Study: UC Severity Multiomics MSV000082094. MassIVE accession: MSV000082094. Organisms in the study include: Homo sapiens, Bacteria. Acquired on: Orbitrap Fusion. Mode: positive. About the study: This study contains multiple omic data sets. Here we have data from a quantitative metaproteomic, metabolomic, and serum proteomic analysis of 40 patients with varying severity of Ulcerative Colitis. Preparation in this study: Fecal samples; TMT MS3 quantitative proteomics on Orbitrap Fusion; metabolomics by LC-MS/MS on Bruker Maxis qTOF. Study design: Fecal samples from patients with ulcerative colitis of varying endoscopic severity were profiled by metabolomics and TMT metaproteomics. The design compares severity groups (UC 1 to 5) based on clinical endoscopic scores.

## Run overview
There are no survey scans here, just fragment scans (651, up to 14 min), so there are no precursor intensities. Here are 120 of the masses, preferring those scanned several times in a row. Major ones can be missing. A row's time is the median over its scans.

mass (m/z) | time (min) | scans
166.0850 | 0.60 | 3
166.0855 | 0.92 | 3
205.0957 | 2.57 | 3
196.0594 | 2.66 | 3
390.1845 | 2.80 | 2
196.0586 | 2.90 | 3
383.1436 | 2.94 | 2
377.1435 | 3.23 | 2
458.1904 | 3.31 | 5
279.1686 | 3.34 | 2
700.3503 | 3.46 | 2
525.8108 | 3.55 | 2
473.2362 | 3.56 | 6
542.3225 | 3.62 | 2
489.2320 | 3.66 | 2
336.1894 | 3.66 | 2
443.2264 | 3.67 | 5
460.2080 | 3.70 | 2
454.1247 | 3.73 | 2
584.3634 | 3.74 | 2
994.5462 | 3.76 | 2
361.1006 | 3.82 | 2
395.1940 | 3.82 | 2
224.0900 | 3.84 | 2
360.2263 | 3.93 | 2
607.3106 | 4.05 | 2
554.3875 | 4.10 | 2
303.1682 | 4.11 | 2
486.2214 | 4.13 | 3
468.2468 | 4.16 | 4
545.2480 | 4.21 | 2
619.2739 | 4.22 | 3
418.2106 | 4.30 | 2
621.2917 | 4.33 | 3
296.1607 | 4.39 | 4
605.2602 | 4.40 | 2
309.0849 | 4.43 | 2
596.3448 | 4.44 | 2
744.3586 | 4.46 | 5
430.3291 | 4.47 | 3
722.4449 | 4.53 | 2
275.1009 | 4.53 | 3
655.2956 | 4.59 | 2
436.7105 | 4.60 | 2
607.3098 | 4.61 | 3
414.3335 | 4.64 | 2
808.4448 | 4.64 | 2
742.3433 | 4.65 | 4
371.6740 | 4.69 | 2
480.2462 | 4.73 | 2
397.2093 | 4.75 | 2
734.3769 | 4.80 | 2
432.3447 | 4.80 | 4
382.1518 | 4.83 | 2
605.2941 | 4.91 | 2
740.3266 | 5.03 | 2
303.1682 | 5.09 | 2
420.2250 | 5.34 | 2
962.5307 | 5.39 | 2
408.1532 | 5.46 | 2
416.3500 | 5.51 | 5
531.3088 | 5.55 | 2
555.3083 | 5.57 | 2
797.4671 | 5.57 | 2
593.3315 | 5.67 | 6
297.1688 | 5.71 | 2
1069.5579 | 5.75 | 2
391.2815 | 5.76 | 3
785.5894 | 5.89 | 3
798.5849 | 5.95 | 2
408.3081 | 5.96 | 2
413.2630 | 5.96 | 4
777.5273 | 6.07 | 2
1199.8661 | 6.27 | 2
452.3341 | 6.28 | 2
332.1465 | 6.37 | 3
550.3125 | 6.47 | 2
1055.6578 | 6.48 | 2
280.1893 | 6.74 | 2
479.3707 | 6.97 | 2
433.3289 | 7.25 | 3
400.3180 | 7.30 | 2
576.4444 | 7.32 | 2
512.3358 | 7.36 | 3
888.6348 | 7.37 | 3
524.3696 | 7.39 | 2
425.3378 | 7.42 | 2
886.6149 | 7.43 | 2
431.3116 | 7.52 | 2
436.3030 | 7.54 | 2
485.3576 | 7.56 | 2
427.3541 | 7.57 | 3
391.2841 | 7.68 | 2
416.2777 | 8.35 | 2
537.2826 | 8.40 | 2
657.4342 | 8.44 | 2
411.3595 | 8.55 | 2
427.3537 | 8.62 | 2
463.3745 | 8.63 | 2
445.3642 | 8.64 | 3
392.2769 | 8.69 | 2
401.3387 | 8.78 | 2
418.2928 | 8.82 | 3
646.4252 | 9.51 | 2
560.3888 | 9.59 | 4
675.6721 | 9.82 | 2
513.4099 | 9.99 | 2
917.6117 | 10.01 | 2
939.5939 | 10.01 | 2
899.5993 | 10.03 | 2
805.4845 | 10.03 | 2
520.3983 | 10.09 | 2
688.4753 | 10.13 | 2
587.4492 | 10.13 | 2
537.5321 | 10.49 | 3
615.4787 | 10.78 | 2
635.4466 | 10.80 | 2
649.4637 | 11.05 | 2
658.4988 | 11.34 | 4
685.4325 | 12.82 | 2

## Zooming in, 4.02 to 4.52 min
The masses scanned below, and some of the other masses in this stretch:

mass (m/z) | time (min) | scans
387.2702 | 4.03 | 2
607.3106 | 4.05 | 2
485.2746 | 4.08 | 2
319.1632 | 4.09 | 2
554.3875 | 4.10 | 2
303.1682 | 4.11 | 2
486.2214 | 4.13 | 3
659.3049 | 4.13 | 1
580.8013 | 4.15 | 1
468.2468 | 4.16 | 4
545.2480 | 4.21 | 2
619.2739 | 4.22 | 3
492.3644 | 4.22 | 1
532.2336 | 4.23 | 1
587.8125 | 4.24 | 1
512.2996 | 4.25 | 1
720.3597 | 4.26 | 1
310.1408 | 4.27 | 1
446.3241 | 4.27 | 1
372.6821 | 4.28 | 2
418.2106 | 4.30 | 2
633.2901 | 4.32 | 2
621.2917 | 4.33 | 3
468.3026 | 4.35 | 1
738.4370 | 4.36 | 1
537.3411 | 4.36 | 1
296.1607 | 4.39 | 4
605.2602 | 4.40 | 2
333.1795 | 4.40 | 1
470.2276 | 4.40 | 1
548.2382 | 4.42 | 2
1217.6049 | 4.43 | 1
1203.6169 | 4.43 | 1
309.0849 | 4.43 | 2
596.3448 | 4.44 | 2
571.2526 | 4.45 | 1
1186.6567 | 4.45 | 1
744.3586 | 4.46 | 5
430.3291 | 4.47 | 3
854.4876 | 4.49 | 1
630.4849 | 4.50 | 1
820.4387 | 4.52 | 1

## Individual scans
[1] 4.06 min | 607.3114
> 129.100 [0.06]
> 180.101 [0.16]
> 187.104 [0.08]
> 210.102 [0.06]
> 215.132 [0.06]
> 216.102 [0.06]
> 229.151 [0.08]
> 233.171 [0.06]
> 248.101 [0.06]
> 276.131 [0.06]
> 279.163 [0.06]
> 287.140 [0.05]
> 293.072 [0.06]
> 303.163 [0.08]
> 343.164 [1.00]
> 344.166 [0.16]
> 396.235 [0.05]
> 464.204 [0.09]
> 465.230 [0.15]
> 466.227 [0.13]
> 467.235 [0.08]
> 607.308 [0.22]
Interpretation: Best ion formula, uncertain: C33H43N4O7+. This scan alone may not settle the call. (p = 0.76).
Assigned peaks:
m/z 129.100 C6H13N2O+
m/z 180.101 C10H14NO2+
m/z 210.102 C13H12N3+
m/z 216.102 C13H14NO2+
m/z 248.101 C12H14N3O3+
m/z 276.131 C14H18N3O3+
m/z 303.163 C12H23N4O5+
m/z 343.164 C19H23N2O4+
m/z 396.235 C21H34NO6+
m/z 464.204 C27H30NO6+
m/z 465.230 C22H33N4O7+
m/z 466.227 C30H30N2O3+•
m/z 467.235 C30H31N2O3+
m/z 607.308 C33H43N4O7+ precursor

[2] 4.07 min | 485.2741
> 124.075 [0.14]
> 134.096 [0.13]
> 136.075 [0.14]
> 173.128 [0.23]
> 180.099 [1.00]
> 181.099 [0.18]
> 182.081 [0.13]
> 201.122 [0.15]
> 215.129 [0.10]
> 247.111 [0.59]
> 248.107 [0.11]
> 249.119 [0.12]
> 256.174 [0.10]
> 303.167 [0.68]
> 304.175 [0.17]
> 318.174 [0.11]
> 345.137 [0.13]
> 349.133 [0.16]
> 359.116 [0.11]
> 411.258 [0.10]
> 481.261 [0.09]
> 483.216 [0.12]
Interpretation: By mass alone: 134.096 C9H12N+. No confident formula. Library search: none.

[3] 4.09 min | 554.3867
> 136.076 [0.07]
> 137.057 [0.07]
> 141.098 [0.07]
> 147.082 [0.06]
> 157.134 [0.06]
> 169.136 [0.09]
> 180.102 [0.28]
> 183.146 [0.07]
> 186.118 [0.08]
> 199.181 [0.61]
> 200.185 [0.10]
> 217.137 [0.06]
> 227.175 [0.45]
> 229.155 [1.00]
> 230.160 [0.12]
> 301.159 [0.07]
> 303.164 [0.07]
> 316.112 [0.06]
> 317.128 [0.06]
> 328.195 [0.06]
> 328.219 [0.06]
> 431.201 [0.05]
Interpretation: Best ion formula, uncertain: C28H52N5O6+. (p = 0.55).
Structure candidates for C28H51N5O6 [M+H]+, most likely first:
0.10 CCC(C)C(NC(=O)C(N)CC(C)C)C(=O)NC(C(=O)NC(C(=O)N1CCCC1C(=O)O)C(C)CC)C(C)C (in silico)
0.90 none of these
Assigned peaks:
m/z 136.076 C8H10NO+
m/z 157.134 C8H17N2O+
m/z 180.102 C10H14NO2+
m/z 227.175 C12H23N2O2+
m/z 229.155 C11H21N2O3+
m/z 301.159 C22H21O+
m/z 303.164 C12H23N4O5+
m/z 328.195 C14H26N5O4+
m/z 328.219 C11H30N5O6+

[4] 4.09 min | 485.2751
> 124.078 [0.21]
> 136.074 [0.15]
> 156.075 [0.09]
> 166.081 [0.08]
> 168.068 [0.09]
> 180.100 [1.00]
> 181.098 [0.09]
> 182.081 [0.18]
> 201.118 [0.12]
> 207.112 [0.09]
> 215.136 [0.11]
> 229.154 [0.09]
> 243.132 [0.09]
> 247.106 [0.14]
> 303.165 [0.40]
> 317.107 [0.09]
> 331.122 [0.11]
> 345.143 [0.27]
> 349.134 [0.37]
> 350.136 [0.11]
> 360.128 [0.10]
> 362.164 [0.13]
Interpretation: No confident formula. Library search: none.

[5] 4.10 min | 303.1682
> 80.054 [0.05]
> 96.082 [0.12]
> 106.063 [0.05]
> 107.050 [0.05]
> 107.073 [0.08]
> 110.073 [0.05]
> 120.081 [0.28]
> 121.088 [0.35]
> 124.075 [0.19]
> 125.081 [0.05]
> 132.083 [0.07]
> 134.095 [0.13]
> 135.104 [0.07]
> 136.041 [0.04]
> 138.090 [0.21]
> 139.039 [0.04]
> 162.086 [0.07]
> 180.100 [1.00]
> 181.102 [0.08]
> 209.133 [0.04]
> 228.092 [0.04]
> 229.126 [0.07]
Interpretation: Best ion formula, uncertain: C17H23N2O3+. (p = 0.53).
Assigned peaks:
m/z 120.081 C8H10N+
m/z 121.088 C8H11N+•
m/z 124.075 C7H10NO+
m/z 134.095 C9H12N+
m/z 138.090 C8H12NO+
m/z 139.039 C7H7O3+
m/z 180.100 C10H14NO2+

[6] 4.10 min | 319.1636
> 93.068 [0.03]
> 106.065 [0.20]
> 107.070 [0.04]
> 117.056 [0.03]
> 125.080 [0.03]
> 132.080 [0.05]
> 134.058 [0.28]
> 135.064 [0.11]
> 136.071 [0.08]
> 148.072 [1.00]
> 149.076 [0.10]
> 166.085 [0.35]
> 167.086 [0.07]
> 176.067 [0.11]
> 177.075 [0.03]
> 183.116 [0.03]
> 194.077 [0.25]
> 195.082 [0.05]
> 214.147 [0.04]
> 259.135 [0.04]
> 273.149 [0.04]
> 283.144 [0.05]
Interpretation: Likely formula C17H22N2O4 ([M+H]+, ion C17H23N2O4+). (p = 0.85).
Assigned peaks:
m/z 106.065 C7H8N+
m/z 132.080 C9H10N+
m/z 135.064 C5H11O4+
m/z 166.085 C9H12NO2+
m/z 283.144 C17H19N2O2+ loss of 2 H2O

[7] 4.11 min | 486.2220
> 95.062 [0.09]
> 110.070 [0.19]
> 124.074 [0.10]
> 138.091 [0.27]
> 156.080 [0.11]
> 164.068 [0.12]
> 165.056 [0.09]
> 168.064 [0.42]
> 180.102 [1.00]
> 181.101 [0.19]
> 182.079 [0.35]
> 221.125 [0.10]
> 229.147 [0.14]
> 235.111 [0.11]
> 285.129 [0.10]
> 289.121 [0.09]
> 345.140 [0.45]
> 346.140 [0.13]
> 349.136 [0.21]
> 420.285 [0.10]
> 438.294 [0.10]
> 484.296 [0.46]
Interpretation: By mass alone: 156.080 C11H10N+, 138.091 C8H12NO+. No confident formula. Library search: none.

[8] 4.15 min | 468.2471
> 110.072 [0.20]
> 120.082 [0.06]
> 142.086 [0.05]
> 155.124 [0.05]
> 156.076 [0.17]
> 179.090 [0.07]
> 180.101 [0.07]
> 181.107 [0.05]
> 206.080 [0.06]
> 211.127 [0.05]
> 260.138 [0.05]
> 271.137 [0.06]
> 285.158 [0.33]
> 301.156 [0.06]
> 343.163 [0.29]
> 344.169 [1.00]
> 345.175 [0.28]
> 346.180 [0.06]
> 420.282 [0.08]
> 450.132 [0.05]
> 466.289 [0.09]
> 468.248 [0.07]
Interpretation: Best ion formula, uncertain: C26H34N3O5+. This scan alone may not settle the call. (p = 0.74).
Assigned peaks:
m/z 142.086 C7H12NO2+
m/z 156.076 C6H10N3O2+
m/z 179.090 C7H15O5+
m/z 180.101 C10H14NO2+
m/z 181.107 C7H17O5+
m/z 206.080 C11H12NO3+
m/z 211.127 C7H19N2O5+
m/z 260.138 C14H18N3O2+
m/z 285.158 C17H21N2O2+
m/z 343.163 C19H23N2O4+
m/z 344.169 C19H24N2O4+•
m/z 468.248 C26H34N3O5+ precursor

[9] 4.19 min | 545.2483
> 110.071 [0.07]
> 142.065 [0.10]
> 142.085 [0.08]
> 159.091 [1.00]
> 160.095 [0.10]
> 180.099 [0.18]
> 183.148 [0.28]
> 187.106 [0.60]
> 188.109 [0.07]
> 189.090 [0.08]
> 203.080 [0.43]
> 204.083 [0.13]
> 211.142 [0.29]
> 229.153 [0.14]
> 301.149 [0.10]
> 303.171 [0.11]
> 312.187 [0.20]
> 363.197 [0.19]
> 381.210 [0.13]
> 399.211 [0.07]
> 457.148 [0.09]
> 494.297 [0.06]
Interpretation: By mass alone: 159.091 C10H11N2+, 142.065 C10H8N+. Possible markers: 159.091 (tryptophan immonium). No confident formula. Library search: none.

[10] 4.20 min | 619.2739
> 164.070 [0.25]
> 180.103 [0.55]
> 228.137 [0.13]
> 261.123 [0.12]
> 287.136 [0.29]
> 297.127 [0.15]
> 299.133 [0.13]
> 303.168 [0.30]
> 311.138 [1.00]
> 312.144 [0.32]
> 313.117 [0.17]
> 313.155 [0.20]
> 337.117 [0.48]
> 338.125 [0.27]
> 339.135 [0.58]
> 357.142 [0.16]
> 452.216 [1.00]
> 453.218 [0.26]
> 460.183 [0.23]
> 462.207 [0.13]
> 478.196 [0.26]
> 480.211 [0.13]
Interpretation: Best ion formula, uncertain: C33H39N4O8+. (p = 0.53). Class: Tetrapyrroles and derivatives.
Assigned peaks:
m/z 164.070 C9H10NO2+
m/z 228.137 C15H18NO+
m/z 261.123 C14H17N2O3+
m/z 299.133 C12H19N4O5+
m/z 303.168 C17H23N2O3+
m/z 311.138 C18H19N2O3+
m/z 313.117 C17H17N2O4+
m/z 313.155 C18H21N2O3+
m/z 337.117 C19H17N2O4+
m/z 338.125 C22H16N3O+
m/z 339.135 C24H19O2+
m/z 357.142 C19H21N2O5+
m/z 452.216 C25H30N3O5+
m/z 460.183 C26H26N3O5+

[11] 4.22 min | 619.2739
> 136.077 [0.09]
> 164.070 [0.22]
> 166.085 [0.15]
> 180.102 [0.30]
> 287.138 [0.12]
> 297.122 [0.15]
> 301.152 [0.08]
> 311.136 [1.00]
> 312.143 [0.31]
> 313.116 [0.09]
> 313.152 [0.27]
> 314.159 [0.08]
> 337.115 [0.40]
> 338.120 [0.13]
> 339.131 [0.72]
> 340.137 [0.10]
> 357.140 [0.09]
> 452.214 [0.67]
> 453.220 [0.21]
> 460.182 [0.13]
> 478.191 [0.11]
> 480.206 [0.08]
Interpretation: Likely formula C33H38N4O8 ([M+H]+, ion C33H39N4O8+). (p = 0.93). Class: Tetrapyrroles and derivatives.
Structure candidates for C33H38N4O8 [M+H]+, most likely first:
0.17 C=CC1=C(C)C(Cc2[nH]c(C3c4[nH]c(CC5NC(=O)C(C)=C5CCO)c(C)c4C(=O)C3C(=O)O)c(CCC(=O)O)c2C)NC1=O (in silico)
0.83 none of these
Assigned peaks:
m/z 164.070 C9H10NO2+
m/z 180.102 C10H14NO2+
m/z 287.138 C16H19N2O3+
m/z 297.122 C17H17N2O3+
m/z 301.152 C17H21N2O3+
m/z 311.136 C18H19N2O3+
m/z 313.116 C17H17N2O4+
m/z 314.159 C15H24NO6+

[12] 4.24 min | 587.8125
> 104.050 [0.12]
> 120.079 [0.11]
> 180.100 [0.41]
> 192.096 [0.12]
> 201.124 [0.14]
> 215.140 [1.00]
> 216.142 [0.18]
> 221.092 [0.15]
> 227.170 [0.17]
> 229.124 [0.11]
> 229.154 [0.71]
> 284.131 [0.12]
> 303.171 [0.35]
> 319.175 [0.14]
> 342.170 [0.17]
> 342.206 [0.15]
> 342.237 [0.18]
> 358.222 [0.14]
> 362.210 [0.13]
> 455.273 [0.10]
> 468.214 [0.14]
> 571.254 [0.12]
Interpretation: By mass alone: 104.050 C7H6N+. No confident formula. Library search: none.

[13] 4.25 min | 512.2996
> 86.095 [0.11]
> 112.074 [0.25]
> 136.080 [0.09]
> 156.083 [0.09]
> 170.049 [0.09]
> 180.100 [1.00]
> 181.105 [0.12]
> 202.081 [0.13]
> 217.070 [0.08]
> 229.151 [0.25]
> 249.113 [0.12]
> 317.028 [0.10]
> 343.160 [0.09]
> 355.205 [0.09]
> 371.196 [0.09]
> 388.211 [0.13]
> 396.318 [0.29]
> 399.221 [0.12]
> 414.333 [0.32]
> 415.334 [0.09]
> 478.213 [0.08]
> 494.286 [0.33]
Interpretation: Best ion formula, uncertain: C27H46NO6S+. (p = 0.61).
Assigned peaks:
m/z 86.095 C5H12N+
m/z 112.074 C6H10NO+
m/z 136.080 C5H14NOS+
m/z 156.083 C8H14NS+
m/z 170.049 C4H12NO4S+
m/z 180.100 C10H14NO2+
m/z 202.081 C13H14S+•
m/z 217.070 C9H13O6+
m/z 249.113 C11H21O4S+
m/z 388.211 C19H34NO5S+
m/z 414.333 C27H44NO2+ loss of H2O4S

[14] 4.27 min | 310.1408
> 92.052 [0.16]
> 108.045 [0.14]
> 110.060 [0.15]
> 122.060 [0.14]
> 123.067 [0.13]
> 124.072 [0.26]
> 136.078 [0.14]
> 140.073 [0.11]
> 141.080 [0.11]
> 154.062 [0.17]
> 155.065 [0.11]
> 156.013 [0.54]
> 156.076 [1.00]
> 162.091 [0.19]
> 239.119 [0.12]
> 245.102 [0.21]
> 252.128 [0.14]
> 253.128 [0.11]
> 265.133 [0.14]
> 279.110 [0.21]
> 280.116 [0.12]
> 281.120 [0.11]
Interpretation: By mass alone: 122.060 C7H8NO+, 110.060 C6H8NO+. No confident formula. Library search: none.

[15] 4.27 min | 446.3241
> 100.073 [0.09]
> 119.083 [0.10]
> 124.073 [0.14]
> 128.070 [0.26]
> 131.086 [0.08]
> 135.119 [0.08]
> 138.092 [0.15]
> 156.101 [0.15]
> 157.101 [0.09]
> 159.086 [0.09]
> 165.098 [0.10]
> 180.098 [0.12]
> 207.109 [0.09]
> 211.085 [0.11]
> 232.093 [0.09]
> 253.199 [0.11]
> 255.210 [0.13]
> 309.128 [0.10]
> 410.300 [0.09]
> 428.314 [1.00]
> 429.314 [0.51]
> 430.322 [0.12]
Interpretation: The ion is C27H44NO4+. (p = 0.96).
Assigned peaks:
m/z 128.070 C6H10NO2+
m/z 131.086 C10H11+
m/z 156.101 C8H14NO2+
m/z 157.101 C12H13+
m/z 211.085 C10H13NO4+•
m/z 255.210 C19H27+
m/z 428.314 C27H42NO3+ loss of H2O

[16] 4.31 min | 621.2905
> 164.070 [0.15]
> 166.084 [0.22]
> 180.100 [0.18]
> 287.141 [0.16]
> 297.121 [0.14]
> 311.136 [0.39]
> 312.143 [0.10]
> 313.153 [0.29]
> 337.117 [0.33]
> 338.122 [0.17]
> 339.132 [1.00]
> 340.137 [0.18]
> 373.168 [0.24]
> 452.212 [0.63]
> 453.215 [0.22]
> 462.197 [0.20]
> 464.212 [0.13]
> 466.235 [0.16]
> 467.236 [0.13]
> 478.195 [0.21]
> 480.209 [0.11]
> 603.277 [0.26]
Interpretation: Likely formula C33H40N4O8 ([M+H]+, ion C33H41N4O8+). (p = 0.90). Class: Tetrapyrroles and derivatives.
Assigned peaks:
m/z 164.070 C9H10NO2+
m/z 287.141 C21H19O+
m/z 297.121 C17H17N2O3+
m/z 311.136 C18H19N2O3+
m/z 312.143 C15H22NO6+
m/z 313.153 C18H21N2O3+
m/z 337.117 C19H17N2O4+
m/z 338.122 C16H20NO7+
m/z 339.132 C19H19N2O4+
m/z 373.168 C15H25N4O7+
m/z 452.212 C22H32N2O8+•
m/z 464.212 C23H32N2O8+•
m/z 467.236 C23H35N2O8+
m/z 478.195 C26H28N3O6+
m/z 480.209 C26H30N3O6+
m/z 603.277 C33H39N4O7+ loss of H2O

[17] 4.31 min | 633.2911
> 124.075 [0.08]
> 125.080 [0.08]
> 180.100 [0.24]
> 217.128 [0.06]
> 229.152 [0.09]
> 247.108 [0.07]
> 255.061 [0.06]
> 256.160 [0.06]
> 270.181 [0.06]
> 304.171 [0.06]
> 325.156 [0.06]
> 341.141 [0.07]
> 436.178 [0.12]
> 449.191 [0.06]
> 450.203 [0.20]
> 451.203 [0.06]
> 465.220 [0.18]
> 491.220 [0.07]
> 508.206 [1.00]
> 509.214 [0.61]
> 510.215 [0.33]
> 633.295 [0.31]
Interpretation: Best ion formula, uncertain: C34H41N4O8+. (p = 0.59).
Assigned peaks:
m/z 124.075 C7H10NO+
m/z 217.128 C8H17N4O3+
m/z 247.108 C13H15N2O3+
m/z 255.061 C10H11N2O6+
m/z 270.181 C13H24N3O3+
m/z 325.156 C24H21O+
m/z 465.220 C23H33N2O8+
m/z 509.214 C29H33O8+
m/z 510.215 C31H30N2O5+•
m/z 633.295 C34H41N4O8+ precursor

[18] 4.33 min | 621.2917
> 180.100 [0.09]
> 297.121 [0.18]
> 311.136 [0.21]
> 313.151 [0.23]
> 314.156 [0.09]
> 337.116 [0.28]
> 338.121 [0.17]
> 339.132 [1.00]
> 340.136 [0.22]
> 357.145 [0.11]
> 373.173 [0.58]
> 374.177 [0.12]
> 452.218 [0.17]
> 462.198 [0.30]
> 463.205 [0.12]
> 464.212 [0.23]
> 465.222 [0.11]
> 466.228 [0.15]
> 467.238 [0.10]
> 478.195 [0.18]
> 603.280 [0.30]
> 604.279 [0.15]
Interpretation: Likely formula C33H40N4O8 ([M+H]+, ion C33H41N4O8+). (p = 0.88). Class: Tetrapyrroles and derivatives. This scan alone may not settle the call.
Assigned peaks:
m/z 180.100 C10H14NO2+
m/z 297.121 C17H17N2O3+
m/z 337.116 C19H17N2O4+
m/z 338.121 C16H20NO7+
m/z 339.132 C19H19N2O4+
m/z 463.205 C23H31N2O8+
m/z 464.212 C23H32N2O8+•
m/z 466.228 C23H34N2O8+•
m/z 478.195 C26H28N3O6+
m/z 603.280 C33H39N4O7+ loss of H2O

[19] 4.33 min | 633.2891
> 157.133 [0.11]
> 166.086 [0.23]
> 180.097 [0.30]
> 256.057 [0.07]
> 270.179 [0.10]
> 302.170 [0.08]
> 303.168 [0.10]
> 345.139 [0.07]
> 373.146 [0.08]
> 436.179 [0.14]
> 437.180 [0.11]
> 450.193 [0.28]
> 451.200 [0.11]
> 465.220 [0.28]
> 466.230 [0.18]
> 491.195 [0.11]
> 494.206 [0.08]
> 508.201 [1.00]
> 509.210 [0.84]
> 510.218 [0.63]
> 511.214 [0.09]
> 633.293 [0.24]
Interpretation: Best ion formula, uncertain: C34H41N4O8+. (p = 0.59).
Assigned peaks:
m/z 157.133 C8H17N2O+
m/z 166.086 C9H12NO2+
m/z 180.097 C5H14N3O4+
m/z 270.179 C13H24N3O3+
m/z 302.170 C13H24N3O5+
m/z 303.168 C17H23N2O3+
m/z 437.180 C23H25N4O5+
m/z 450.193 C29H26N2O3+•
m/z 465.220 C23H33N2O8+
m/z 466.230 C26H32N3O5+
m/z 491.195 C31H27N2O4+
m/z 509.210 C27H31N3O7+•
m/z 510.218 C27H32N3O7+
m/z 633.293 C34H41N4O8+ precursor

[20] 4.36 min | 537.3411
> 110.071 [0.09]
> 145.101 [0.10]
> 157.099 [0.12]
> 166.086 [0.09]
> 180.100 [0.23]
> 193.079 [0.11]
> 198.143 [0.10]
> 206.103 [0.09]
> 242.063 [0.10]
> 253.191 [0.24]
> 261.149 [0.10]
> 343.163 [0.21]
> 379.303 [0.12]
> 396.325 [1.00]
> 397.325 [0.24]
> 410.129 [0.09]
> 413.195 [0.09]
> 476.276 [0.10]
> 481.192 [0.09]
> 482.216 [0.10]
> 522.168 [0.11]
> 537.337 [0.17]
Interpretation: Neutral losses: C2H8NO4P to 396.325. By mass alone: 145.101 C11H13+. No confident formula. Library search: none.

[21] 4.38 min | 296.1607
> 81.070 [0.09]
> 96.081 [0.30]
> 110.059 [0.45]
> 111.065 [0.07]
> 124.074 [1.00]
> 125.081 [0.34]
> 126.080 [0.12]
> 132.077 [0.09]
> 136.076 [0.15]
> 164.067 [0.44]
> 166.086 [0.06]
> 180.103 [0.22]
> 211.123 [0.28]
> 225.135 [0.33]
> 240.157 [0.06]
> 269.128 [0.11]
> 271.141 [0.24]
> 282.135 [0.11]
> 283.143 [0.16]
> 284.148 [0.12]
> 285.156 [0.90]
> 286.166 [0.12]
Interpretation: By mass alone: 136.076 C8H10NO+, 96.081 C6H10N+, 81.070 C6H9+. No confident formula. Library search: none.

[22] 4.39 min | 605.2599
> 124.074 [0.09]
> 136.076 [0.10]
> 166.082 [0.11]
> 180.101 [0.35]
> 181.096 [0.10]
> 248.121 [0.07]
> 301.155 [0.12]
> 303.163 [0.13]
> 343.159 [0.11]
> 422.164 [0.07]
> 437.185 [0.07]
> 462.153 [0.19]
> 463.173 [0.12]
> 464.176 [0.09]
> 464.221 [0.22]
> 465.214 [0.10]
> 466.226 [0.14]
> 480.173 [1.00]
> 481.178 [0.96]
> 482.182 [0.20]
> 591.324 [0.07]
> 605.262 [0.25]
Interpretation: By mass alone: 136.076 C8H10NO+. No confident formula. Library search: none.

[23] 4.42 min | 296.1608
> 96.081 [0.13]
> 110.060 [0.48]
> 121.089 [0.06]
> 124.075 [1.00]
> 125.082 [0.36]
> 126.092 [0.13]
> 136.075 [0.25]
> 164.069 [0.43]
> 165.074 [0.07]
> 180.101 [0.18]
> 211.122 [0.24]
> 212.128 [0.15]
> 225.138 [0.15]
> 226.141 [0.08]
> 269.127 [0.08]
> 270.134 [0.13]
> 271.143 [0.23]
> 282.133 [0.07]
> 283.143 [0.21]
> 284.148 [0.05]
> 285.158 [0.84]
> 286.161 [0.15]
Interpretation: By mass alone: 126.092 C7H12NO+, 96.081 C6H10N+. No confident formula. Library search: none.

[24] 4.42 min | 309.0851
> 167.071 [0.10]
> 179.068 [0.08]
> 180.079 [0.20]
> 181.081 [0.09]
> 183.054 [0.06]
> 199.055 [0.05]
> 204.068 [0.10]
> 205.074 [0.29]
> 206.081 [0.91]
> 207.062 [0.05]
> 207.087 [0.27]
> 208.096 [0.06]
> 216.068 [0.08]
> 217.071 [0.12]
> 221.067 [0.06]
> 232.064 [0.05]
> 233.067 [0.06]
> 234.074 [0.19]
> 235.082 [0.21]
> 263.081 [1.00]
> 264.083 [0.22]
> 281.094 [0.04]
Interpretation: Likely Flazin, O=C(O)c1cc2c([nH]c3ccccc32)c(-c2ccc(CO)o2)n1 (C17H12N2O4, [M+H]+).

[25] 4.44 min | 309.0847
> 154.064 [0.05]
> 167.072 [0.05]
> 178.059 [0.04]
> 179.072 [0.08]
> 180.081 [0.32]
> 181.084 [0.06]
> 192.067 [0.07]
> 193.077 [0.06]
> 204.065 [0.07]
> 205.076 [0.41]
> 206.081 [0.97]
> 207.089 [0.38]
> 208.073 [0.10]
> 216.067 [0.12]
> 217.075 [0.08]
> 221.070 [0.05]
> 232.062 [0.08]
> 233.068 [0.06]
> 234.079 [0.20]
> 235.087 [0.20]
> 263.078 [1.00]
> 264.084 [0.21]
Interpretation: Likely formula C17H12N2O4 ([M+H]+, ion C17H13N2O4+). (p = 0.95).
Structure candidates for C17H12N2O4 [M+H]+, most likely first:
0.52 Flazin, O=C(O)c1cc2c([nH]c3ccccc32)c(-c2ccc(CO)o2)n1
0.03 O=C1c2ncccc2-c2[nH]c(=O)c3cc(CO)c(CO)cc3c21
0.45 none of these
Assigned peaks:
m/z 154.064 C11H8N+
m/z 180.081 C13H10N+
m/z 204.065 C11H10NO3+
m/z 205.076 C14H9N2+
m/z 216.067 C15H8N2+•
m/z 217.075 C15H9N2+ loss of C2H4O4
m/z 221.070 C14H9N2O+ loss of C3H4O3
m/z 234.079 C15H10N2O+•
m/z 235.087 C15H11N2O+ loss of C2H2O3
m/z 263.078 C16H11N2O2+ loss of CH2O2

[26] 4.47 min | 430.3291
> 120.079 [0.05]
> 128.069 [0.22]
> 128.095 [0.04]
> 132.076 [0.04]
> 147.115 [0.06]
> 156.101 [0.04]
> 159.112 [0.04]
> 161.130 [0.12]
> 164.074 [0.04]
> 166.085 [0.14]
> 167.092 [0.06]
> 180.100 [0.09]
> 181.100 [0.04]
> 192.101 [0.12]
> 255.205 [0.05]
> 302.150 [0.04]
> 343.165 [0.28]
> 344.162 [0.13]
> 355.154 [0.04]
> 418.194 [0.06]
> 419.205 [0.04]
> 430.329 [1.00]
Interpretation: Best ion formula, uncertain: C27H44NO3+.

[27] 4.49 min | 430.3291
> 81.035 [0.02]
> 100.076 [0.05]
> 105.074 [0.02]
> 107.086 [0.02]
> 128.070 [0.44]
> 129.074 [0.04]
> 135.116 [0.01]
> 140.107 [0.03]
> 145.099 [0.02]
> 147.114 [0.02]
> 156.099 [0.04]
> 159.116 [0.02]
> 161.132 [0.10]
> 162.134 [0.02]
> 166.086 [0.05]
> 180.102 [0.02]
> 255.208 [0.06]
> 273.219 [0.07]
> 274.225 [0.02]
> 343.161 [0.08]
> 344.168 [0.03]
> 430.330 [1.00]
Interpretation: Likely formula C27H43NO3 ([M+H]+, ion C27H44NO3+). (p = 0.83). Class: Steroids and steroid derivatives.
Assigned peaks:
m/z 100.076 C5H10NO+
m/z 128.070 C6H10NO2+
m/z 140.107 C8H14NO+
m/z 159.116 C12H15+
m/z 161.132 C12H17+
m/z 166.086 C9H12NO2+
m/z 180.102 C10H14NO2+
m/z 255.208 C19H27+
m/z 273.219 C19H29O+
m/z 430.330 C27H44NO3+ precursor

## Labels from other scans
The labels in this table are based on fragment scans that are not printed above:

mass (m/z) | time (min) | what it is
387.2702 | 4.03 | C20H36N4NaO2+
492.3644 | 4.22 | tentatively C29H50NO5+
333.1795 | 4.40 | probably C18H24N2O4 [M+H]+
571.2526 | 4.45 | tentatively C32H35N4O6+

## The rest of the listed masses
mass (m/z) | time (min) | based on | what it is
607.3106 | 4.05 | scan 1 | tentatively C33H43N4O7+
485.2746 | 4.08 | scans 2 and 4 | unknown
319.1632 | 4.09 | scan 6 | probably C17H22N2O4 [M+H]+
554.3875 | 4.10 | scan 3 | tentatively C28H52N5O6+
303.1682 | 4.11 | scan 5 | tentatively C17H23N2O3+
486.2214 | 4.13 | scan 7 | unknown
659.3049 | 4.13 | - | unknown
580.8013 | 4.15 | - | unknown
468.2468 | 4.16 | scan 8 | tentatively C26H34N3O5+
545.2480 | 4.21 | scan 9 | unknown
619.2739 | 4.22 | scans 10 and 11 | probably C33H38N4O8 [M+H]+
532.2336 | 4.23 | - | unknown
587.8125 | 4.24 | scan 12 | unknown
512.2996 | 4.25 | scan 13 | tentatively C27H46NO6S+
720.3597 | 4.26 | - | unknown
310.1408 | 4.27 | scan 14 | unknown
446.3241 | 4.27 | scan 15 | C27H44NO4+
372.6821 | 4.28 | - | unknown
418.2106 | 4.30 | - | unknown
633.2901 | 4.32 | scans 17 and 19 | tentatively C34H41N4O8+
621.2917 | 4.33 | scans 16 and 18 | probably C33H40N4O8 [M+H]+
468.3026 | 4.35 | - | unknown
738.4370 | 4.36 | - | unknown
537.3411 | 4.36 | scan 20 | unknown
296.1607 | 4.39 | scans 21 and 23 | unknown
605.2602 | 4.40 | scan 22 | unknown
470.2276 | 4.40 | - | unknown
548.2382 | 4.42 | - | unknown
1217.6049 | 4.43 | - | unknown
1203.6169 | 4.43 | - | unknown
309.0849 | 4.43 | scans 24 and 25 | likely Flazin, C17H12N2O4 [M+H]+
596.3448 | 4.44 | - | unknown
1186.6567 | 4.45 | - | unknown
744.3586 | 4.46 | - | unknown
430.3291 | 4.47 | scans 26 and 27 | probably C27H43NO3 [M+H]+
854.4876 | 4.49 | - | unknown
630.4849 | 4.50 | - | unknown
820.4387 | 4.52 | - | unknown